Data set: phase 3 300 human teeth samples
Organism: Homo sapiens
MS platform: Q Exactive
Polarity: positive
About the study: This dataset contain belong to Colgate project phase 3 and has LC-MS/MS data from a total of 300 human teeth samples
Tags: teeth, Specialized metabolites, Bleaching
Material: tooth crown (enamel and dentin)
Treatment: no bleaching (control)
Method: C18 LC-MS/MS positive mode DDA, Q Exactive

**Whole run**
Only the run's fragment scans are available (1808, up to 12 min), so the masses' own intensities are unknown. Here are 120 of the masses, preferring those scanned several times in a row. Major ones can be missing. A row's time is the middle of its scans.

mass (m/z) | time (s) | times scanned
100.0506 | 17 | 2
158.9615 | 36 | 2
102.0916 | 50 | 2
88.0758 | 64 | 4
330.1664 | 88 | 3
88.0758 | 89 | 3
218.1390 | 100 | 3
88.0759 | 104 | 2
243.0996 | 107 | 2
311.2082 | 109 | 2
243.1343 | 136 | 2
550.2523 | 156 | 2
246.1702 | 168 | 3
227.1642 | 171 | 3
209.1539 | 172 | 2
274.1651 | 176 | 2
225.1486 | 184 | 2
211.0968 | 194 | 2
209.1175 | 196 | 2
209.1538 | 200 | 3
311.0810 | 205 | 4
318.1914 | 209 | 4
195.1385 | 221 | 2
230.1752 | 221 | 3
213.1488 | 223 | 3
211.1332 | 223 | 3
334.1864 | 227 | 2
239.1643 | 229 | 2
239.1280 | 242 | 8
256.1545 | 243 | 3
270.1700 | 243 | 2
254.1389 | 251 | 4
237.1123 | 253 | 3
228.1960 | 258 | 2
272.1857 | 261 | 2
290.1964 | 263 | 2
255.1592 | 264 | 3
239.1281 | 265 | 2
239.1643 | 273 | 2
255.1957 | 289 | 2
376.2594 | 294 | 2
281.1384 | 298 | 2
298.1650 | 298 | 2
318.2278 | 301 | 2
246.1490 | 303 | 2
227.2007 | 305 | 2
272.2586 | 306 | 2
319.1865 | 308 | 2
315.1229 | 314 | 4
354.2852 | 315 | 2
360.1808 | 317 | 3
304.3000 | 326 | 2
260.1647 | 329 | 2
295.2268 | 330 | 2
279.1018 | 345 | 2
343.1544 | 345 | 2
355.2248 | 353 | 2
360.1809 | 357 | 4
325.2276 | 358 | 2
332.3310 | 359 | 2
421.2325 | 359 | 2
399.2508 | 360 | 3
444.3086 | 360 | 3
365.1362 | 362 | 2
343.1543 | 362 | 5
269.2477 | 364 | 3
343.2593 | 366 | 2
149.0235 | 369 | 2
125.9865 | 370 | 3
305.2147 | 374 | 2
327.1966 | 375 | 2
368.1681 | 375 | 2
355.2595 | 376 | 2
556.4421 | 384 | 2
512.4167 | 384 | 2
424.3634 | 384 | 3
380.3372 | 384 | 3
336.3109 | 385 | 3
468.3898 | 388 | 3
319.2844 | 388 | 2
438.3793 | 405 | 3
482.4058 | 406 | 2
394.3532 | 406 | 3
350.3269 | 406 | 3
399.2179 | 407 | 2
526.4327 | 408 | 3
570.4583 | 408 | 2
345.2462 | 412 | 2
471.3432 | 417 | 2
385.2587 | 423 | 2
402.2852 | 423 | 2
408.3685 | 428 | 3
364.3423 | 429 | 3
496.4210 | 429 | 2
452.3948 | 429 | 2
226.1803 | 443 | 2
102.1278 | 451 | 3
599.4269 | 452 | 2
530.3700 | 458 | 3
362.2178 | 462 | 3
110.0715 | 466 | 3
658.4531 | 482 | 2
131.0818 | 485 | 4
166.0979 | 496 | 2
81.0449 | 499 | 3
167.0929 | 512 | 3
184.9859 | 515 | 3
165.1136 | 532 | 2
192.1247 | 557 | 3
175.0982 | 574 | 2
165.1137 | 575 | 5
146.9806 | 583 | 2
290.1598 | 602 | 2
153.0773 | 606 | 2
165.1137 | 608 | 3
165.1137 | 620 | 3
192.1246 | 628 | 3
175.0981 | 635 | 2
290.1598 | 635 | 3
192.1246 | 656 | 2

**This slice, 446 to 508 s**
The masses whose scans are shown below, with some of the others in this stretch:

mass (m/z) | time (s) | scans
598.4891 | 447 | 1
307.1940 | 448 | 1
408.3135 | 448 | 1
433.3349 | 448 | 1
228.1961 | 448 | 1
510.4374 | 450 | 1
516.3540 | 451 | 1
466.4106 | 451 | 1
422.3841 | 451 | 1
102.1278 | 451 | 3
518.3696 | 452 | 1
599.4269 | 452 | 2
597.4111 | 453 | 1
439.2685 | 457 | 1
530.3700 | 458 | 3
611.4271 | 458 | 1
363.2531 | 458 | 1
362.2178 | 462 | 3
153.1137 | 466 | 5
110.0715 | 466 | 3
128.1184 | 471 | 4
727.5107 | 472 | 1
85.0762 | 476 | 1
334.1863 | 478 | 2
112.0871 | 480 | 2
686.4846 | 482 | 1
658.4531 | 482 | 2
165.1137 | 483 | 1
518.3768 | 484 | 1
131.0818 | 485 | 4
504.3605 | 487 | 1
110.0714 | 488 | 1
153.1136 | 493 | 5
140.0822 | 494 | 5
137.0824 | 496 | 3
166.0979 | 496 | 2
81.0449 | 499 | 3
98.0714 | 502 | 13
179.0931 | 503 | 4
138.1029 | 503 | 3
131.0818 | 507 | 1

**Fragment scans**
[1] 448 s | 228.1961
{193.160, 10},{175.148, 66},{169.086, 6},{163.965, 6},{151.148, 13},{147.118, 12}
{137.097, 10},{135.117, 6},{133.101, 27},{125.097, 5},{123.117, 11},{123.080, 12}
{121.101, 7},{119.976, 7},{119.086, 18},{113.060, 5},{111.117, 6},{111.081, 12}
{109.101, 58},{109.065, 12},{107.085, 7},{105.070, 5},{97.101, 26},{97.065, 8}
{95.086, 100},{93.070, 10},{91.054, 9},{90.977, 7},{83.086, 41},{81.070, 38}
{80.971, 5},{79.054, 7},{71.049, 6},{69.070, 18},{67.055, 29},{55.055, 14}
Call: Composition C13H26NO2+; not identified further. Likely class: Fatty Acyls.
Assigned peaks:
- 193.160: C13H21O+ (loss of H2O + NH3)
- 175.148: C13H19+ (loss of 2 H2O + NH3)
- 151.148: C11H19+ (loss of C2H7NO2)
- 147.118: C11H15+
- 135.117: C10H15+
- 133.101: C10H13+
- 125.097: C8H13O+
- 123.117: C9H15+
- 123.080: C8H11O+
- 121.101: C9H13+
- 119.086: C9H11+
- 113.060: C6H9O2+
- 111.117: C8H15+
- 111.081: C7H11O+
- 109.101: C8H13+
- 109.065: C7H9O+
- 107.085: C8H11+
- 105.070: C8H9+
- 97.101: C7H13+
- 97.065: C6H9O+
- 95.086: C7H11+
- 93.070: C7H9+
- 91.054: C7H7+
- 83.086: C6H11+
- 81.070: C6H9+
- 79.054: C6H7+
- 71.049: C4H7O+
- 69.070: C5H9+
- 67.055: C5H7+
- 55.055: C4H7+

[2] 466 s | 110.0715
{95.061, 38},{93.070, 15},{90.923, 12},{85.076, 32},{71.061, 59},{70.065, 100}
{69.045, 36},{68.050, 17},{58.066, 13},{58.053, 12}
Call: Composition C5H8N3+; not identified further.
Assigned peaks:
- 71.061: C3H7N2+ (loss of C2HN)
- 70.065: C4H8N+ (loss of CN2)
- 69.045: C3H5N2+ (loss of C2H3N)
- 68.050: C4H6N+ (loss of CH2N2)

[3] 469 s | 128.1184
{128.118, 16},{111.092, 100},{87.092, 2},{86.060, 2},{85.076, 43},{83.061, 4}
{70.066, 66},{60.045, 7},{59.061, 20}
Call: Composition C6H14N3+; not identified further.
Assigned peaks:
- 128.118: C6H14N3+ (precursor)
- 111.092: C6H11N2+ (loss of NH3)
- 85.076: C4H9N2+ (loss of C2H5N)
- 70.066: C4H8N+ (loss of C2H6N2)
- 59.061: C2H7N2+ (loss of C4H7N)
Possible structures for C6H13N3 [M+H]+ (probability):
- 2-(2-methyl-4,5-dihydroimidazol-1-yl)ethanamine, CC1=NCCN1CCN: 0.10
- not listed: 0.90

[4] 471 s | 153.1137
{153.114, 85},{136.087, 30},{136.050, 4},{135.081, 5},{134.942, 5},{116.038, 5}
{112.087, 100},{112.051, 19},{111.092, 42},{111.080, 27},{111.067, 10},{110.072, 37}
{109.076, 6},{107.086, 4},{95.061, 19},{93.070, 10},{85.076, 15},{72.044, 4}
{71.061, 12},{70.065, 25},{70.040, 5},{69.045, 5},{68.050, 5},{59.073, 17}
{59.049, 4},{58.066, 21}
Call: Composition C7H13N4+; not identified further.
Assigned peaks:
- 153.114: C7H13N4+ (precursor)
- 136.087: C7H10N3+ (loss of NH3)
- 112.087: C5H10N3+ (loss of C2H3N)
- 111.092: C6H11N2+ (loss of CH2N2)
- 111.067: C4H7N4+ (loss of C3H6)
- 110.072: C5H8N3+ (loss of C2H5N)
- 109.076: C6H9N2+ (loss of CH4N2)
- 95.061: C5H7N2+ (loss of C2H6N2)
- 85.076: C4H9N2+ (loss of C3H4N2)
- 71.061: C3H7N2+ (loss of C4H6N2)
- 70.065: C4H8N+ (loss of C3H5N3)
- 69.045: C3H5N2+ (loss of C4H8N2)
- 68.050: C4H6N+ (loss of C3H7N3)
- 58.066: C3H8N+ (loss of C4H5N3)

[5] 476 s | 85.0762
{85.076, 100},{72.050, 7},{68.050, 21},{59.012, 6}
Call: Likely formula C4H8N2 ([M+H]+, ion C4H9N2+).
Assigned peaks:
- 85.076: C4H9N2+ (precursor)
- 68.050: C4H6N+ (loss of NH3)

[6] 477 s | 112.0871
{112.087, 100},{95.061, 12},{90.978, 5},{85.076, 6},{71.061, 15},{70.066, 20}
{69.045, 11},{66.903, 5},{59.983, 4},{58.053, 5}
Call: Composition C5H10N3+; not identified further.
Assigned peaks:
- 112.087: C5H10N3+ (precursor)
- 95.061: C5H7N2+ (loss of NH3)
- 85.076: C4H9N2+ (loss of HCN)
- 71.061: C3H7N2+ (loss of C2H3N)
- 70.066: C4H8N+ (loss of CH2N2)
- 69.045: C3H5N2+ (loss of C2H5N)

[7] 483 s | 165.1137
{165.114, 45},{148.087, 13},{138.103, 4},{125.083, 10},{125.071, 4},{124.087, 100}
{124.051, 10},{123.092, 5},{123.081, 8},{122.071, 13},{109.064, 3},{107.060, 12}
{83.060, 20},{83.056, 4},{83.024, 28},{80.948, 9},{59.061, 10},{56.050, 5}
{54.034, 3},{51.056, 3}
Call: Composition C8H13N4+; not identified further.
Assigned peaks:
- 165.114: C8H13N4+ (precursor)
- 148.087: C8H10N3+ (loss of NH3)
- 125.083: C5H9N4+ (loss of C3H4)
- 124.087: C6H10N3+ (loss of C2H3N)
- 123.092: C7H11N2+ (loss of CH2N2)
- 122.071: C6H8N3+ (loss of C2H5N)
- 107.060: C6H7N2+ (loss of C2H6N2)
- 83.060: C4H7N2+ (loss of C4H6N2)
- 59.061: C2H7N2+
- 56.050: C3H6N+

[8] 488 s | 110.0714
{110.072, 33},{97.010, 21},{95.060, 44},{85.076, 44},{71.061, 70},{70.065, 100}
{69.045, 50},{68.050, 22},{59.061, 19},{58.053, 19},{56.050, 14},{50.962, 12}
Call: Composition C5H8N3+; not identified further.
Assigned peaks:
- 110.072: C5H8N3+ (precursor)
- 71.061: C3H7N2+ (loss of C2HN)
- 70.065: C4H8N+ (loss of CN2)
- 69.045: C3H5N2+ (loss of C2H3N)
- 68.050: C4H6N+ (loss of CH2N2)
- 56.050: C3H6N+ (loss of C2H2N2)

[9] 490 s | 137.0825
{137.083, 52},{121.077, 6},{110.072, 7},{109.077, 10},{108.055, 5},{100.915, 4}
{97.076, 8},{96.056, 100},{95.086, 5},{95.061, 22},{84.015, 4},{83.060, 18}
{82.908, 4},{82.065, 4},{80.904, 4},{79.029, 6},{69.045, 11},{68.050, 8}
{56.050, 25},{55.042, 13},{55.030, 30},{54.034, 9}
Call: Composition C6H9N4+; not identified further.
Assigned peaks:
- 137.083: C6H9N4+ (precursor)
- 110.072: C5H8N3+ (loss of HCN)
- 108.055: C5H6N3+ (loss of CH3N)
- 97.076: C5H9N2+ (loss of CN2)
- 96.056: C4H6N3+ (loss of C2H3N)
- 95.061: C5H7N2+ (loss of CH2N2)
- 83.060: C4H7N2+ (loss of C2H2N2)
- 82.065: C5H8N+ (loss of CHN3)
- 79.029: C4H3N2+ (loss of C2H6N2)
- 69.045: C3H5N2+ (loss of C3H4N2)
- 68.050: C4H6N+ (loss of C2H3N3)
- 56.050: C3H6N+ (loss of C3H3N3)
- 55.030: C2H3N2+ (loss of C4H6N2)
- 54.034: C3H4N+ (loss of C3H5N3)

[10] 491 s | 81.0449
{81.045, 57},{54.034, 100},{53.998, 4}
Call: Composition C4H5N2+; not identified further. May be an in-source fragment.
Assigned peaks:
- 81.045: C4H5N2+ (precursor)
- 54.034: C3H4N+ (loss of HCN)

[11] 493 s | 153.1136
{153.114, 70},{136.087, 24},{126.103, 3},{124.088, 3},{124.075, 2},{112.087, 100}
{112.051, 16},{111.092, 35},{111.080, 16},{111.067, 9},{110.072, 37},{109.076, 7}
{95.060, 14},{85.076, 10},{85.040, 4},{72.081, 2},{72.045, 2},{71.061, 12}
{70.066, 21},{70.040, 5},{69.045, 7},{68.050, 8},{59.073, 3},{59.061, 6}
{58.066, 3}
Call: Composition C7H13N4+; not identified further.
Assigned peaks:
- 153.114: C7H13N4+ (precursor)
- 136.087: C7H10N3+ (loss of NH3)
- 112.087: C5H10N3+ (loss of C2H3N)
- 111.092: C6H11N2+ (loss of CH2N2)
- 111.067: C4H7N4+ (loss of C3H6)
- 110.072: C5H8N3+ (loss of C2H5N)
- 109.076: C6H9N2+ (loss of CH4N2)
- 95.060: C5H7N2+ (loss of C2H6N2)
- 85.076: C4H9N2+ (loss of C3H4N2)
- 71.061: C3H7N2+ (loss of C4H6N2)
- 70.066: C4H8N+ (loss of C3H5N3)
- 69.045: C3H5N2+ (loss of C4H8N2)
- 68.050: C4H6N+ (loss of C3H7N3)
- 59.061: C2H7N2+ (loss of C5H6N2)

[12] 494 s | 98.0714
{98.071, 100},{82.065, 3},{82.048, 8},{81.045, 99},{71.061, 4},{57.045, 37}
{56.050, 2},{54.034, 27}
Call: Composition C4H8N3+; not identified further.
Assigned peaks:
- 98.071: C4H8N3+ (precursor)
- 81.045: C4H5N2+ (loss of NH3)
- 57.045: C2H5N2+ (loss of C2H3N)
- 54.034: C3H4N+ (loss of CH4N2)

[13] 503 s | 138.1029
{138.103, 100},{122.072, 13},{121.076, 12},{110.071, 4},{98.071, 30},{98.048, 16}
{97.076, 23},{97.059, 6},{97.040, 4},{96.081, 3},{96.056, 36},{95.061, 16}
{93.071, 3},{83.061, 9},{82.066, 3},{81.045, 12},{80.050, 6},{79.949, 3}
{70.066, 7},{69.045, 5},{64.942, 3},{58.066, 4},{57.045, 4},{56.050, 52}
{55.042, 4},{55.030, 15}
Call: Composition C7H12N3+; not identified further.
Assigned peaks:
- 138.103: C7H12N3+ (precursor)
- 122.072: C6H8N3+ (loss of CH4)
- 121.076: C7H9N2+ (loss of NH3)
- 110.071: C5H8N3+ (loss of C2H4)
- 98.071: C4H8N3+ (loss of C3H4)
- 97.076: C5H9N2+ (loss of C2H3N)
- 96.081: C6H10N+ (loss of CH2N2)
- 96.056: C4H6N3+ (loss of C3H6)
- 95.061: C5H7N2+ (loss of C2H5N)
- 83.061: C4H7N2+ (loss of C3H5N)
- 82.066: C5H8N+ (loss of C2H4N2)
- 81.045: C4H5N2+ (loss of C3H7N)
- 80.050: C5H6N+ (loss of C2H6N2)
- 70.066: C4H8N+ (loss of C3H4N2)
- 69.045: C3H5N2+ (loss of C4H7N)
- 58.066: C3H8N+ (loss of C4H4N2)
- 57.045: C2H5N2+ (loss of C5H7N)
- 56.050: C3H6N+ (loss of C4H6N2)
- 55.030: C2H3N2+ (loss of C5H9N)

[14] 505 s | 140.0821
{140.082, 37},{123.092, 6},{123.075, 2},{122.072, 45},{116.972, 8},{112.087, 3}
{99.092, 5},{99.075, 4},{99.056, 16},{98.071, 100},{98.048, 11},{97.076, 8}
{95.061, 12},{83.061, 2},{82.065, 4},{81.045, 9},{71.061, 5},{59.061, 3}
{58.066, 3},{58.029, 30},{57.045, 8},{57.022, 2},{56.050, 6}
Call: Likely formula C6H9N3O ([M+H]+, ion C6H10N3O+).
Assigned peaks:
- 140.082: C6H10N3O+ (precursor)
- 122.072: C6H8N3+ (loss of H2O)
- 99.056: C4H7N2O+ (loss of C2H3N)
- 98.071: C4H8N3+ (loss of C2H2O)
- 97.076: C5H9N2+ (loss of HNCO)
- 95.061: C5H7N2+ (loss of CH3NO)
- 82.065: C5H8N+ (loss of CH2N2O)
- 81.045: C4H5N2+ (loss of C2H5NO)
- 71.061: C3H7N2+ (loss of C3H3NO)
- 58.029: C2H4NO+ (loss of C4H6N2)
- 57.045: C2H5N2+ (loss of C4H5NO)
- 56.050: C3H6N+ (loss of C3H4N2O)

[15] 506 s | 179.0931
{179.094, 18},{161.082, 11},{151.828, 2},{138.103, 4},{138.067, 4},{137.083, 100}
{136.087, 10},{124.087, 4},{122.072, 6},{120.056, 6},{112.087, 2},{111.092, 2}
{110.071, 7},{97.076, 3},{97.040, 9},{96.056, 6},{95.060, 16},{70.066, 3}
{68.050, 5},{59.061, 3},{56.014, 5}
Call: Composition C8H11N4O+; not identified further.
Assigned peaks:
- 179.094: C8H11N4O+ (precursor)
- 161.082: C8H9N4+ (loss of H2O)
- 138.067: C6H8N3O+ (loss of C2H3N)
- 137.083: C6H9N4+ (loss of C2H2O)
- 136.087: C7H10N3+ (loss of HNCO)
- 122.072: C6H8N3+ (loss of C2H3NO)
- 120.056: C6H6N3+ (loss of C2H5NO)
- 110.071: C5H8N3+ (loss of C3H3NO)
- 97.040: C4H5N2O+ (loss of C4H6N2)
- 96.056: C4H6N3+ (loss of C4H5NO)
- 95.060: C5H7N2+ (loss of C3H4N2O)
- 68.050: C4H6N+
- 56.014: C2H2NO+

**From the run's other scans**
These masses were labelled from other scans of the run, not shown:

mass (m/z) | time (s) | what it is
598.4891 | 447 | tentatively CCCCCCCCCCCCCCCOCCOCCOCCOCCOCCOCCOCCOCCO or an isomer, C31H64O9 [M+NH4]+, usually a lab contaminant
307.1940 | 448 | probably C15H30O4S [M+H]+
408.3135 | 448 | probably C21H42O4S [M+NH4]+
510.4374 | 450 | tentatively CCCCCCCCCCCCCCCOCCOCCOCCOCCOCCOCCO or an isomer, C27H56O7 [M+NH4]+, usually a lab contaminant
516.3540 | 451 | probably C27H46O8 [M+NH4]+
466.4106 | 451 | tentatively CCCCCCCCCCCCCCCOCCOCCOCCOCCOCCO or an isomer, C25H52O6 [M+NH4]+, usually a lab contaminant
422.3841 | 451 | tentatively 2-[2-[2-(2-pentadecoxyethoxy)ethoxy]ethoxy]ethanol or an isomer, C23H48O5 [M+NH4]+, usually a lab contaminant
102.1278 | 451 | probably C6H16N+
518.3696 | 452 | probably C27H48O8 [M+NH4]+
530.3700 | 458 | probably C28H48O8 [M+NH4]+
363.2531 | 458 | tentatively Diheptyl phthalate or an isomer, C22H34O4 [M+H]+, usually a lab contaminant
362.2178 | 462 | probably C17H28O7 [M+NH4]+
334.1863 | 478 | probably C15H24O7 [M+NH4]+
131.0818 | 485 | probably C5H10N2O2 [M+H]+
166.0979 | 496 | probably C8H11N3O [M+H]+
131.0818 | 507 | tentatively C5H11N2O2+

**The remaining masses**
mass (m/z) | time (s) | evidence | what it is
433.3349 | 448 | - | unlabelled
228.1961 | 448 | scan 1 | C13H26NO2+
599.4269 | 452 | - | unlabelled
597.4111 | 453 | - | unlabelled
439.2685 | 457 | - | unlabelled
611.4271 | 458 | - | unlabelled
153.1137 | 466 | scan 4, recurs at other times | C7H13N4+ (perhaps background, or a peak's tail)
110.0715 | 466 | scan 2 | C5H8N3+
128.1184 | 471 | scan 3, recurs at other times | C6H14N3+ (perhaps background, or a peak's tail)
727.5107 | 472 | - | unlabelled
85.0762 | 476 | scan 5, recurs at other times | probably C4H8N2 [M+H]+ (perhaps background, or a peak's tail)
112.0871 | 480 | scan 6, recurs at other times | C5H10N3+ (perhaps background, or a peak's tail)
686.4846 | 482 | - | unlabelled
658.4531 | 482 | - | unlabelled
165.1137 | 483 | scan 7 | C8H13N4+
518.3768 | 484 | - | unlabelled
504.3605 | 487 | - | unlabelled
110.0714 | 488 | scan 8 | C5H8N3+
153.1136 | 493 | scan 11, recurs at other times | C7H13N4+ (perhaps background, or a peak's tail)
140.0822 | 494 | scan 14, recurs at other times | probably C6H9N3O [M+H]+ (perhaps background, or a peak's tail)
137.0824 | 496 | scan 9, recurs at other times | C6H9N4+ (perhaps background, or a peak's tail)
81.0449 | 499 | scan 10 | C4H5N2+
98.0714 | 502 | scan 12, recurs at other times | C4H8N3+ (perhaps background, or a peak's tail)
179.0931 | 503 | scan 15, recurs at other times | C8H11N4O+ (perhaps background, or a peak's tail)
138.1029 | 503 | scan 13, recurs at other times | C7H12N3+ (perhaps background, or a peak's tail)